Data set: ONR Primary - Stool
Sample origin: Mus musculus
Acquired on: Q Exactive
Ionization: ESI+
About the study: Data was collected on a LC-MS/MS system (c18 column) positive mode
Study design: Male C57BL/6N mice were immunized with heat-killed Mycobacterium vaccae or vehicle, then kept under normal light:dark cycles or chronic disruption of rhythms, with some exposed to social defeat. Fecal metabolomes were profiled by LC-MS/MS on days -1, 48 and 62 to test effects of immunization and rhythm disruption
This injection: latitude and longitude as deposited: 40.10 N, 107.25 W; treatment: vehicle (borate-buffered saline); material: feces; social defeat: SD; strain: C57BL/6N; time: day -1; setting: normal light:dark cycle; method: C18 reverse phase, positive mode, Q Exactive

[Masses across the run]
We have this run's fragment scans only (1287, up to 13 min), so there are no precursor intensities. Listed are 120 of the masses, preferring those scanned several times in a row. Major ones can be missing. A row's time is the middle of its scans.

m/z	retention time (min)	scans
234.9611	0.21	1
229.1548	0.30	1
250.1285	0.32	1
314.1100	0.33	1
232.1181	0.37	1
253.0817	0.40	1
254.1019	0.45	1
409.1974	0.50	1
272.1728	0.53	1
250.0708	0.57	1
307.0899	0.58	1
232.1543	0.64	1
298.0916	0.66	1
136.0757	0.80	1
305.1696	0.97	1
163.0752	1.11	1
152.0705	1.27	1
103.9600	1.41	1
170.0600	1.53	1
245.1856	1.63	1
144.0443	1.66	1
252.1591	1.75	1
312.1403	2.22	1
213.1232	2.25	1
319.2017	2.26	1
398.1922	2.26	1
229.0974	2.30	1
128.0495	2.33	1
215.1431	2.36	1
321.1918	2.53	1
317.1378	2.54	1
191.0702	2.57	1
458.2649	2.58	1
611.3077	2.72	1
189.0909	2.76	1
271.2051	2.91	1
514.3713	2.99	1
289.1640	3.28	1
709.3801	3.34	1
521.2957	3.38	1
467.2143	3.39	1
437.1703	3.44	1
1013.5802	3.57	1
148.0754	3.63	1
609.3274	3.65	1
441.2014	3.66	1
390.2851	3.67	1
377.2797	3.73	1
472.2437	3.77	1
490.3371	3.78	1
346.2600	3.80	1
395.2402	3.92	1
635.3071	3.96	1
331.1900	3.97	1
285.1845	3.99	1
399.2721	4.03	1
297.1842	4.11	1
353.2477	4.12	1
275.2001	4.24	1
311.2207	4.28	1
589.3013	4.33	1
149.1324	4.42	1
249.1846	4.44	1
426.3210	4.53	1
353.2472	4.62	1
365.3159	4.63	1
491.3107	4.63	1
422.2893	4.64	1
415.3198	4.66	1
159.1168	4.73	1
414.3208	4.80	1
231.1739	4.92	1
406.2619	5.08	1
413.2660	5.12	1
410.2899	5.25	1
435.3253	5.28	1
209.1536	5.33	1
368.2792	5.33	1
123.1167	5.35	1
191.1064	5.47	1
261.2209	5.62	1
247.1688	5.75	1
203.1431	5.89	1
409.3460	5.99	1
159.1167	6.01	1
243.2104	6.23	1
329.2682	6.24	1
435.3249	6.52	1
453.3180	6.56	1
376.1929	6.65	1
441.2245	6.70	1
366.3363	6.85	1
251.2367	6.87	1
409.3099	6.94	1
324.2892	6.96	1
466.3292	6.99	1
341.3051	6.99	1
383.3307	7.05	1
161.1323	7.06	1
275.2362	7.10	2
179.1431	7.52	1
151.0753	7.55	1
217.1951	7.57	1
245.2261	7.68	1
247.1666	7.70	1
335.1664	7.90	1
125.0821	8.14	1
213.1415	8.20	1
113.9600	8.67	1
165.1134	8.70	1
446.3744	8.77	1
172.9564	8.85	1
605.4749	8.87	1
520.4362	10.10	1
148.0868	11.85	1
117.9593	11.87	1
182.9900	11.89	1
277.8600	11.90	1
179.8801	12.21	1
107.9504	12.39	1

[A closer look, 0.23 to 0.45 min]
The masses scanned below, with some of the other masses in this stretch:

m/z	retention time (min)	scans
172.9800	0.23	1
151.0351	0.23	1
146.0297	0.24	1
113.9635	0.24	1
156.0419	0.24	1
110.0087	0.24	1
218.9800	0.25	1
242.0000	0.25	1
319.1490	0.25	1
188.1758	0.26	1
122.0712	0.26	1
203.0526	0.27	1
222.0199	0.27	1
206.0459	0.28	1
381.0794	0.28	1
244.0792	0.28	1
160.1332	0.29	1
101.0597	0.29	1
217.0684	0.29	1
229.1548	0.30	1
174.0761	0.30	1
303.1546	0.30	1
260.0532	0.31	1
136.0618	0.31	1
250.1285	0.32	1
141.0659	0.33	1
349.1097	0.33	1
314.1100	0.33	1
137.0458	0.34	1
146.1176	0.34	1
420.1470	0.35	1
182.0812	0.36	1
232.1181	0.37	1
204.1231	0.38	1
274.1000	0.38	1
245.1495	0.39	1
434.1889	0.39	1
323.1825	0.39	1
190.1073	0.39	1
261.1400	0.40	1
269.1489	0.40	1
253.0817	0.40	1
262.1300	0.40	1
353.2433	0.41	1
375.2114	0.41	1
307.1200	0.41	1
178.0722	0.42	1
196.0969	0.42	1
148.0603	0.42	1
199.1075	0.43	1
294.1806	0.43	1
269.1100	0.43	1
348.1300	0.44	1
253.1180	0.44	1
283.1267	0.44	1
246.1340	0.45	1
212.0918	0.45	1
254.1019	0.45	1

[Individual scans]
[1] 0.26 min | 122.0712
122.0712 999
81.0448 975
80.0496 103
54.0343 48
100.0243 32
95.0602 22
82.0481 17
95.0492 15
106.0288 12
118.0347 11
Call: Fragment formulas: 81.0448 C4H5N2+, 80.0496 C5H6N+, 54.0343 C3H4N+. Ion formula C6H8N3+; adduct and structure open.

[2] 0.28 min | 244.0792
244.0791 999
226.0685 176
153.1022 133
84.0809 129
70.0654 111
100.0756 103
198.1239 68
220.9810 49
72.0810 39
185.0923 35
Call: Fragment formulas: 226.0685 C8H13NNaO5+, 100.0756 C5H10NO+, 84.0809 C5H10N+, 70.0654 C4H8N+. C8H15NNaO6+; most likely C8H15NO6 as [M+Na]+. No structure assigned. Likely class: Organooxygen compounds.
Structure candidates for C8H15NO6 [M+Na]+, most likely first:
  18% N-acetylglucosamine, CC(=O)NC1C(O)OC(CO)C(O)C1O
  4% N-Acetyl-D-Mannosamine, CC(=O)NC(C=O)C(O)C(O)C(O)CO
  78% other

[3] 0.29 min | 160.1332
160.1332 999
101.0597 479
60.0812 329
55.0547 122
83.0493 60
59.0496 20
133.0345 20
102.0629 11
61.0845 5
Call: Ion formula C8H18NO2+; adduct and structure open.

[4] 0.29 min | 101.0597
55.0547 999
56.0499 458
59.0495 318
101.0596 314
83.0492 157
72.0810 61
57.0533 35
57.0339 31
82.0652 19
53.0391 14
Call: Assigned product ions: 59.0495 C3H7O+, 55.0547 C4H7+. C5H9O2+; most likely C5H8O2 as [M+H]+. No structure assigned.
Structure candidates for C5H8O2 [M+H]+, most likely first:
  25% 5-valerolactone, O=C1CCCCO1
  5% 4-pentenoic acid, C=CCCC(=O)O
  5% Gamma-Valerolactone, CC1CCC(=O)O1
  3% Glutaraldehyde, O=CCCCC=O
  62% other

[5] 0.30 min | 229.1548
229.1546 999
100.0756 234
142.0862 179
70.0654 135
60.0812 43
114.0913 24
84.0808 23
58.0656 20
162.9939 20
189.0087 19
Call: Fragment formulas: 142.0862 C7H12NO2+, 100.0756 C5H10NO+, 70.0654 C4H8N+, 60.0812 C3H10N+. [M]+ of C11H21N2O3; best candidate, uncertain: Tmap, CC(C(=O)N1CCCC1C(=O)[O-])[N+](C)(C)C. Likely class: Carboxylic acids and derivatives.
Structure candidates for C11H20N2O3 [M]+, most likely first:
  66% Tmap, CC(C(=O)N1CCCC1C(=O)[O-])[N+](C)(C)C
  34% other

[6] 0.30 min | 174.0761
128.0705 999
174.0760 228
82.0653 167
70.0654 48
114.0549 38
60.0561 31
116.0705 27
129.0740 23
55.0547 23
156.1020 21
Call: Peaks explained: 128.0705 C6H10NO2+, 82.0653 C5H8N+. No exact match. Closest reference: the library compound, CCC(NC(C)C(=O)O)C(=O)O ([M+H]+ 176.0917), shifted by -2.0157 (-H2). Likely C7H11NO4, observed as [M+H]+. Likely change: two fewer hydrogens (one more ring or double bond). The link is tentative.

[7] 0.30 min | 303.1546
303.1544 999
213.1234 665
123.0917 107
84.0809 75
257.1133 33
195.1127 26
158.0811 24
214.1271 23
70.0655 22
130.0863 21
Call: Best ion formula, uncertain: C13H23N2O6+. This scan alone may not settle the call.

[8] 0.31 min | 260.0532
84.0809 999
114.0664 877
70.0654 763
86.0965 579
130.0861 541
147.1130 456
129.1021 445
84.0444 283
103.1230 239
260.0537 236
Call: Comes out with scan 2, and together they fit one molecule, C8H15NO6, as [M+Na]+ there and [M+K]+ here. Without that clue: Best ion formula, uncertain: C6H15NO8P+. This spectrum alone may not be enough to confirm it.
Structure candidates for C6H14NO8P [M+H]+, most likely first:
  39% glycero-3-phosphoserine, NC(COP(=O)(O)OCC(O)CO)C(=O)O
  61% other

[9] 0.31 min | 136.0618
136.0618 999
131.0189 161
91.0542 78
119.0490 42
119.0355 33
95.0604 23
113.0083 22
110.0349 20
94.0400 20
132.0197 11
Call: Peaks explained: 119.0355 C5H3N4+, 94.0400 C4H4N3+. Ion formula C5H6N5+; adduct and structure open.

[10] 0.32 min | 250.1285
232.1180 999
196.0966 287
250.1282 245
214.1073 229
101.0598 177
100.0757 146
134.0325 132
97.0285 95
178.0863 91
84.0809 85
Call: Assigned product ions: 232.1180 C10H18NO5+, 214.1073 C10H16NO4+, 196.0966 C10H14NO3+, 100.0757 C5H10NO+. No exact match. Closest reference: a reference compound, CC(CO)NC(C=O)C(O)C(O)C(O)CO ([M+H]+ 238.1285), shifted by +12.0000 (+C). Ion C10H20NO6+, neutral C10H19NO6. The link is tentative.

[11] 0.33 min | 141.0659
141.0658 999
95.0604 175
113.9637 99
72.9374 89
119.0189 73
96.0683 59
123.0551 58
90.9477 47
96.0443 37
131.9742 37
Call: Fragments: 123.0551 C6H7N2O+, 95.0604 C5H7N2+. C6H9N2O2+; most likely C6H8N2O2 as [M+H]+. No structure assigned.

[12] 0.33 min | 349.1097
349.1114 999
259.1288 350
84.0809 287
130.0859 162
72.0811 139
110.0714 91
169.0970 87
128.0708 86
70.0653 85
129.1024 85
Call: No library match. No confident formula. Small ions: 169.0970 C8H13N2O2+, 130.0859 C6H12NO2+, 110.0714 C5H8N3+, 84.0809 C5H10N+, 72.0811 C4H10N+. Possible markers: 110.0714 (histidine immonium), 84.0809 (lysine or pipecolate immonium).

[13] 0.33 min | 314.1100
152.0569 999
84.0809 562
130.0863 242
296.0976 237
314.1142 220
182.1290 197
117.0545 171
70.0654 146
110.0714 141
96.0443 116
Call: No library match. No confident formula. Mass differences fit C6H10O5 to 152.0569. Small ions: 130.0863 C6H12NO2+, 117.0545 C5H9O3+, 110.0714 C5H8N3+, 84.0809 C5H10N+, 70.0654 C4H8N+. Possible markers: 84.0809 (lysine or pipecolate immonium).

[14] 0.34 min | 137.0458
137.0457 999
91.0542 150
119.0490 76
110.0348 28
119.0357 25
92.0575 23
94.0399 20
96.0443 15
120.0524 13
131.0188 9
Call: Peaks explained: 119.0357 C5H3N4+, 110.0348 C4H4N3O+, 94.0399 C4H4N3+. Ion formula C5H5N4O+; adduct and structure open.

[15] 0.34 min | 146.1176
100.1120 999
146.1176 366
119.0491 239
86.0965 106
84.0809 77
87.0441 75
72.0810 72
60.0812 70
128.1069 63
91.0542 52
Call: Level 3: related to the [M+H]+ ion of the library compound, CCCCCCCCCNC(C)(C)C(=O)O, with -C6H12 (-84.0939 Da). Likely C7H15NO2, observed as [M+H]+. The link is tentative.

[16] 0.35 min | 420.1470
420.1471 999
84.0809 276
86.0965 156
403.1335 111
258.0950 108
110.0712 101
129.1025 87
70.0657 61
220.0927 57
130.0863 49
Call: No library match. No confident formula. Mass differences fit C6H10O5 to 258.0950. Small ions: 129.1025 C6H13N2O+, 110.0712 C5H8N3+, 86.0965 C5H12N+, 84.0809 C5H10N+, 70.0657 C4H8N+. Possible markers: 110.0712 (histidine immonium), 86.0965 (leucine or isoleucine immonium), 84.0809 (lysine or pipecolate immonium).

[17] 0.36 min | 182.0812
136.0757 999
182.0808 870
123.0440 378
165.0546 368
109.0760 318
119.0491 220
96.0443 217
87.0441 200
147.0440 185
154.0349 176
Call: Neutral losses: CH2O2 (formic acid (or H2O + CO)) to 136.0757. Diagnostic: 136.0757 tyrosine immonium. Formula C9H11NO3, ion [M+H]+. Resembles Tyrosine (NC(Cc1ccc(O)cc1)C(=O)O) but not peak for peak; possibly an isomer. (Organic acids and derivatives / Carboxylic acids and derivatives)

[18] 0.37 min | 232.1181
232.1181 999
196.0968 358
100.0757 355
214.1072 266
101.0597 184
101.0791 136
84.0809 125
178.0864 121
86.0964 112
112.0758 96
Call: Comes out with scan 10, and together they fit one molecule, C10H19NO6, as [M+H]+ there and [M+H-H2O]+ here. So this ion is probably C10H18NO5+.

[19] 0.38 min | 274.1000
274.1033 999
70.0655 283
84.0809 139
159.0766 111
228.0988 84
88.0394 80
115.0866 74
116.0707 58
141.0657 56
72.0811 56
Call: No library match. No confident formula. Small ions: 159.0766 C6H11N2O3+, 115.0866 C5H11N2O+, 88.0394 C3H6NO2+, 84.0809 C5H10N+, 70.0655 C4H8N+. Possible markers: 84.0809 (lysine or pipecolate immonium), 70.0655 (proline immonium).

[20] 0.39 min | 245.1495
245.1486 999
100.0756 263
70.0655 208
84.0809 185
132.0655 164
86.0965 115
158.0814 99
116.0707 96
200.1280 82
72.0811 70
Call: Fragments: 100.0756 C5H10NO+, 70.0655 C4H8N+. Best ion formula, uncertain: C11H21N2O4+.

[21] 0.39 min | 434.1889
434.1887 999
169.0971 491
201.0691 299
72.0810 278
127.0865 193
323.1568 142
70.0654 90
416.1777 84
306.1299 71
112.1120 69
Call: Fragment formulas: 169.0971 C8H13N2O2+, 72.0810 C4H10N+. C17H32N5O4S2+; most likely C17H31N5O4S2 as [M+H]+. No structure assigned. Likely class: Carboxylic acids and derivatives.

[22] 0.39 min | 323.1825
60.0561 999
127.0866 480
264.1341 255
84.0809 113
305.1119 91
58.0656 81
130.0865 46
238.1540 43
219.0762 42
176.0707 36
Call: Assigned ions: 264.1341 C13H18N3O3+, 127.0866 C6H11N2O+, 84.0809 C5H10N+, 58.0656 C3H8N+. Best ion formula, uncertain: C14H23N6O3+.

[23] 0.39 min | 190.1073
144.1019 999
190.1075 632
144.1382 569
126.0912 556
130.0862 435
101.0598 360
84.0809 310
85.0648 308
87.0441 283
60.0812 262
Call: Assigned product ions: 144.1019 C7H14NO2+, 130.0862 C6H12NO2+, 126.0912 C7H12NO+. Ion formula C8H16NO4+; adduct and structure open. Likely class: Carboxylic acids and derivatives.

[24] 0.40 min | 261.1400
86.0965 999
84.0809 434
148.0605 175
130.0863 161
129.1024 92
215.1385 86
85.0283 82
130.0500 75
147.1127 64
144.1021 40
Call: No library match. No confident formula. Small ions: 147.1127 C6H15N2O2+, 130.0863 C6H12NO2+, 129.1024 C6H13N2O+, 86.0965 C5H12N+, 84.0809 C5H10N+. Possible markers: 86.0965 (leucine or isoleucine immonium), 84.0809 (lysine or pipecolate immonium).

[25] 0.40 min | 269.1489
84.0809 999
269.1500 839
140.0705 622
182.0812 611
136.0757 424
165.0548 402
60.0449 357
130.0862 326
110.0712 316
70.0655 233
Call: Best ion formula, uncertain: C13H21N2O4+. Another ion of the same compound would help confirm this.

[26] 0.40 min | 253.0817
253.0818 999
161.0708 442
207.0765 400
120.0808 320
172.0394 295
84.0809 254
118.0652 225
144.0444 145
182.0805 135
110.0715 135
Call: Assigned ions: 207.0765 C10H11N2O3+, 172.0394 C10H6NO2+, 161.0708 C9H9N2O+, 120.0808 C8H10N+, 118.0652 C8H8N+, 84.0809 C5H10N+. C11H13N2O5+; most likely C11H12N2O5 as [M+H]+. No structure assigned. Likely class: Carboxylic acids and derivatives.
Structure candidates for C11H12N2O5 [M+H]+, most likely first:
  11% NC(=O)C(=O)NC(Cc1ccc(O)cc1)C(=O)O (in silico)
  89% other

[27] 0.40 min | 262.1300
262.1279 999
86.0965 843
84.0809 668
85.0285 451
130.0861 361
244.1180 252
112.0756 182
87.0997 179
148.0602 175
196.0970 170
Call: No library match. No confident formula. Small ions: 130.0861 C6H12NO2+, 112.0756 C6H10NO+, 86.0965 C5H12N+, 85.0285 C4H5O2+, 84.0809 C5H10N+. Possible markers: 86.0965 (leucine or isoleucine immonium), 84.0809 (lysine or pipecolate immonium).

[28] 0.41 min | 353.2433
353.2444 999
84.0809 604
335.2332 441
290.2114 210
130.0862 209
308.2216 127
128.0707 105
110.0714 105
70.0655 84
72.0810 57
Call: Fragments: 335.2332 C19H31N2O3+, 290.2114 C18H28NO2+, 130.0862 C6H12NO2+, 84.0809 C5H10N+. Ion formula C19H33N2O4+; adduct and structure open. Likely class: Carboxylic acids and derivatives.
Structure candidates for C19H32N2O4 [M+H]+, most likely first:
  35% CC(C)CC(=NCCCCC(N)C(=O)O)C1=C(O)CC(C)(C)CC1=O
  65% other

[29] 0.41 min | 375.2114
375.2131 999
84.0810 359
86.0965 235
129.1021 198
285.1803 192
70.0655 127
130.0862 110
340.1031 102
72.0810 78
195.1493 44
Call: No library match. Tentative formulas, best first: C17H31N2O7+, score 0.21. Mass differences fit C6H12O6 to 195.1493. Small ions: 130.0862 C6H12NO2+, 129.1021 C6H13N2O+, 86.0965 C5H12N+, 84.0810 C5H10N+, 70.0655 C4H8N+. Possible markers: 86.0965 (leucine or isoleucine immonium), 84.0810 (lysine or pipecolate immonium), 70.0655 (proline immonium).

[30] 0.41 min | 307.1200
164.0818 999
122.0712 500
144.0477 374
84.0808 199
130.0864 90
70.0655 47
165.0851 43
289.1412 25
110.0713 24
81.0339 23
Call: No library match. No confident formula. Small ions: 122.0712 C6H8N3+, 84.0808 C5H10N+. Possible markers: 84.0808 (lysine or pipecolate immonium).

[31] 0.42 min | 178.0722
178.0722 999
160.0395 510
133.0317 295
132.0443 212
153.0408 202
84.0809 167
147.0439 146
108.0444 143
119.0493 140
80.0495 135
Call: Ion formula C7H8N5O+; adduct and structure open. May be an in-source fragment.

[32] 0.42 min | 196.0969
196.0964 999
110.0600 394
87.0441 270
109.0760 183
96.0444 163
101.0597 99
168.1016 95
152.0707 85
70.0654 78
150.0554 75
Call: Assigned product ions: 110.0600 C6H8NO+, 96.0444 C5H6NO+, 87.0441 C4H7O2+. Ion formula C10H14NO3+; adduct and structure open.

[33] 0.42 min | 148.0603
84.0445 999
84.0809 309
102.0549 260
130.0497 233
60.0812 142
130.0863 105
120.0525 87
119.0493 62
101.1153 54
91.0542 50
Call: Peaks explained: 130.0497 C5H8NO3+, 102.0549 C4H8NO2+, 84.0445 C4H6NO+. [M+H]+ of C5H9NO4. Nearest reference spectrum glutamic acid, NC(CCC(=O)O)C(=O)O; the fit is partial, so an isomer is as likely. Compound class: Carboxylic acids and derivatives.

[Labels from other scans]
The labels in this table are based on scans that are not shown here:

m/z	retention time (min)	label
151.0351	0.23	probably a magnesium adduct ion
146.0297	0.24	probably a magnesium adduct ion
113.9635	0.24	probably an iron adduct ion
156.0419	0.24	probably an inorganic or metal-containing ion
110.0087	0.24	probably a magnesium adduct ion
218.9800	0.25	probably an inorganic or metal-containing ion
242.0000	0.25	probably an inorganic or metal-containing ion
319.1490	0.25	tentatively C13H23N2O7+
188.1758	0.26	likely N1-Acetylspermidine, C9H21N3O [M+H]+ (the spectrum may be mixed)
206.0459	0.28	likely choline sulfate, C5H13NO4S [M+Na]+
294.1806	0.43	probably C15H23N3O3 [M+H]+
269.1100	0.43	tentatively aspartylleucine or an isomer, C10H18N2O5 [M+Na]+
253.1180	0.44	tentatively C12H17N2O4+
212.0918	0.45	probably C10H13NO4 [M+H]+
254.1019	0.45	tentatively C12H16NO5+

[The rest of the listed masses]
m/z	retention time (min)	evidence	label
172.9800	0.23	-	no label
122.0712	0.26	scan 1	C6H8N3+
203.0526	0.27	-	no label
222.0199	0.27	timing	probably [M+K]+ of the molecule that gives 206.0459 (likely choline sulfate)
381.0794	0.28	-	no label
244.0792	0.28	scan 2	probably C8H15NO6 [M+Na]+
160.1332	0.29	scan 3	C8H18NO2+
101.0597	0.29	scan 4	probably C5H8O2 [M+H]+
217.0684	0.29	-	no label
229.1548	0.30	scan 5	tentatively Tmap, C11H21N2O3 [M]+
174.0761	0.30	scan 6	probably C7H11NO4 [M+H]+
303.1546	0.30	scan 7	tentatively C13H23N2O6+
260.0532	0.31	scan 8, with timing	tentatively C6H15NO8P+, though it may just be [M+K]+ of the molecule that gives 244.0792 (C8H15NO6)
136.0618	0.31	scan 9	probably C5H6N5+
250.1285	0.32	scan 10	probably C10H19NO6 [M+H]+
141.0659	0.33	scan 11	probably C6H8N2O2 [M+H]+
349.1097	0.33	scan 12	no label
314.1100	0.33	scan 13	no label
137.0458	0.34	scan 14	probably C5H5N4O+
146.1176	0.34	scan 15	probably C7H15NO2 [M+H]+
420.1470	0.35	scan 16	no label
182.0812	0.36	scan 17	tentatively Tyrosine or an isomer, C9H11NO3 [M+H]+
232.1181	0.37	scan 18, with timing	probably [M+H-H2O]+ of the molecule that gives 250.1285 (C10H19NO6)
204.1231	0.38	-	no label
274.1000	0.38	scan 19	no label
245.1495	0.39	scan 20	tentatively C11H21N2O4+
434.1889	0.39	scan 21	probably C17H31N5O4S2 [M+H]+
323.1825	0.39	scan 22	tentatively C14H23N6O3+
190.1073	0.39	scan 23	C8H16NO4+
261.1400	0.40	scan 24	no label
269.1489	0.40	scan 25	tentatively C13H21N2O4+
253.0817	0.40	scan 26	probably C11H12N2O5 [M+H]+
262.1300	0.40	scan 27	no label
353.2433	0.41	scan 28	C19H33N2O4+
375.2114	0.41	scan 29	no label
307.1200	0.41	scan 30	no label
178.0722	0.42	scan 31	probably C7H8N5O+
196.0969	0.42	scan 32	C10H14NO3+
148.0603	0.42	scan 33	tentatively glutamic acid or an isomer, C5H9NO4 [M+H]+
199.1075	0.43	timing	probably [M+NH4]+ of the molecule that gives 182.0812 (tentatively Tyrosine or an isomer)
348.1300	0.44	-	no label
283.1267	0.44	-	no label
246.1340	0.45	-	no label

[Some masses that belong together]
- At 0.28 min, 2 masses probably come from one molecule, likely choline sulfate (C5H13NO4S): 206.0459 [M+Na]+ and 222.0199 [M+K]+.
- At 0.32 min, 2 masses probably come from one molecule, C10H19NO6: 250.1285 [M+H]+ and 232.1181 [M+H-H2O]+.
- At 0.36 min, 2 masses probably come from one molecule, tentatively Tyrosine or an isomer (C9H11NO3): 182.0812 [M+H]+ and 199.1075 [M+NH4]+.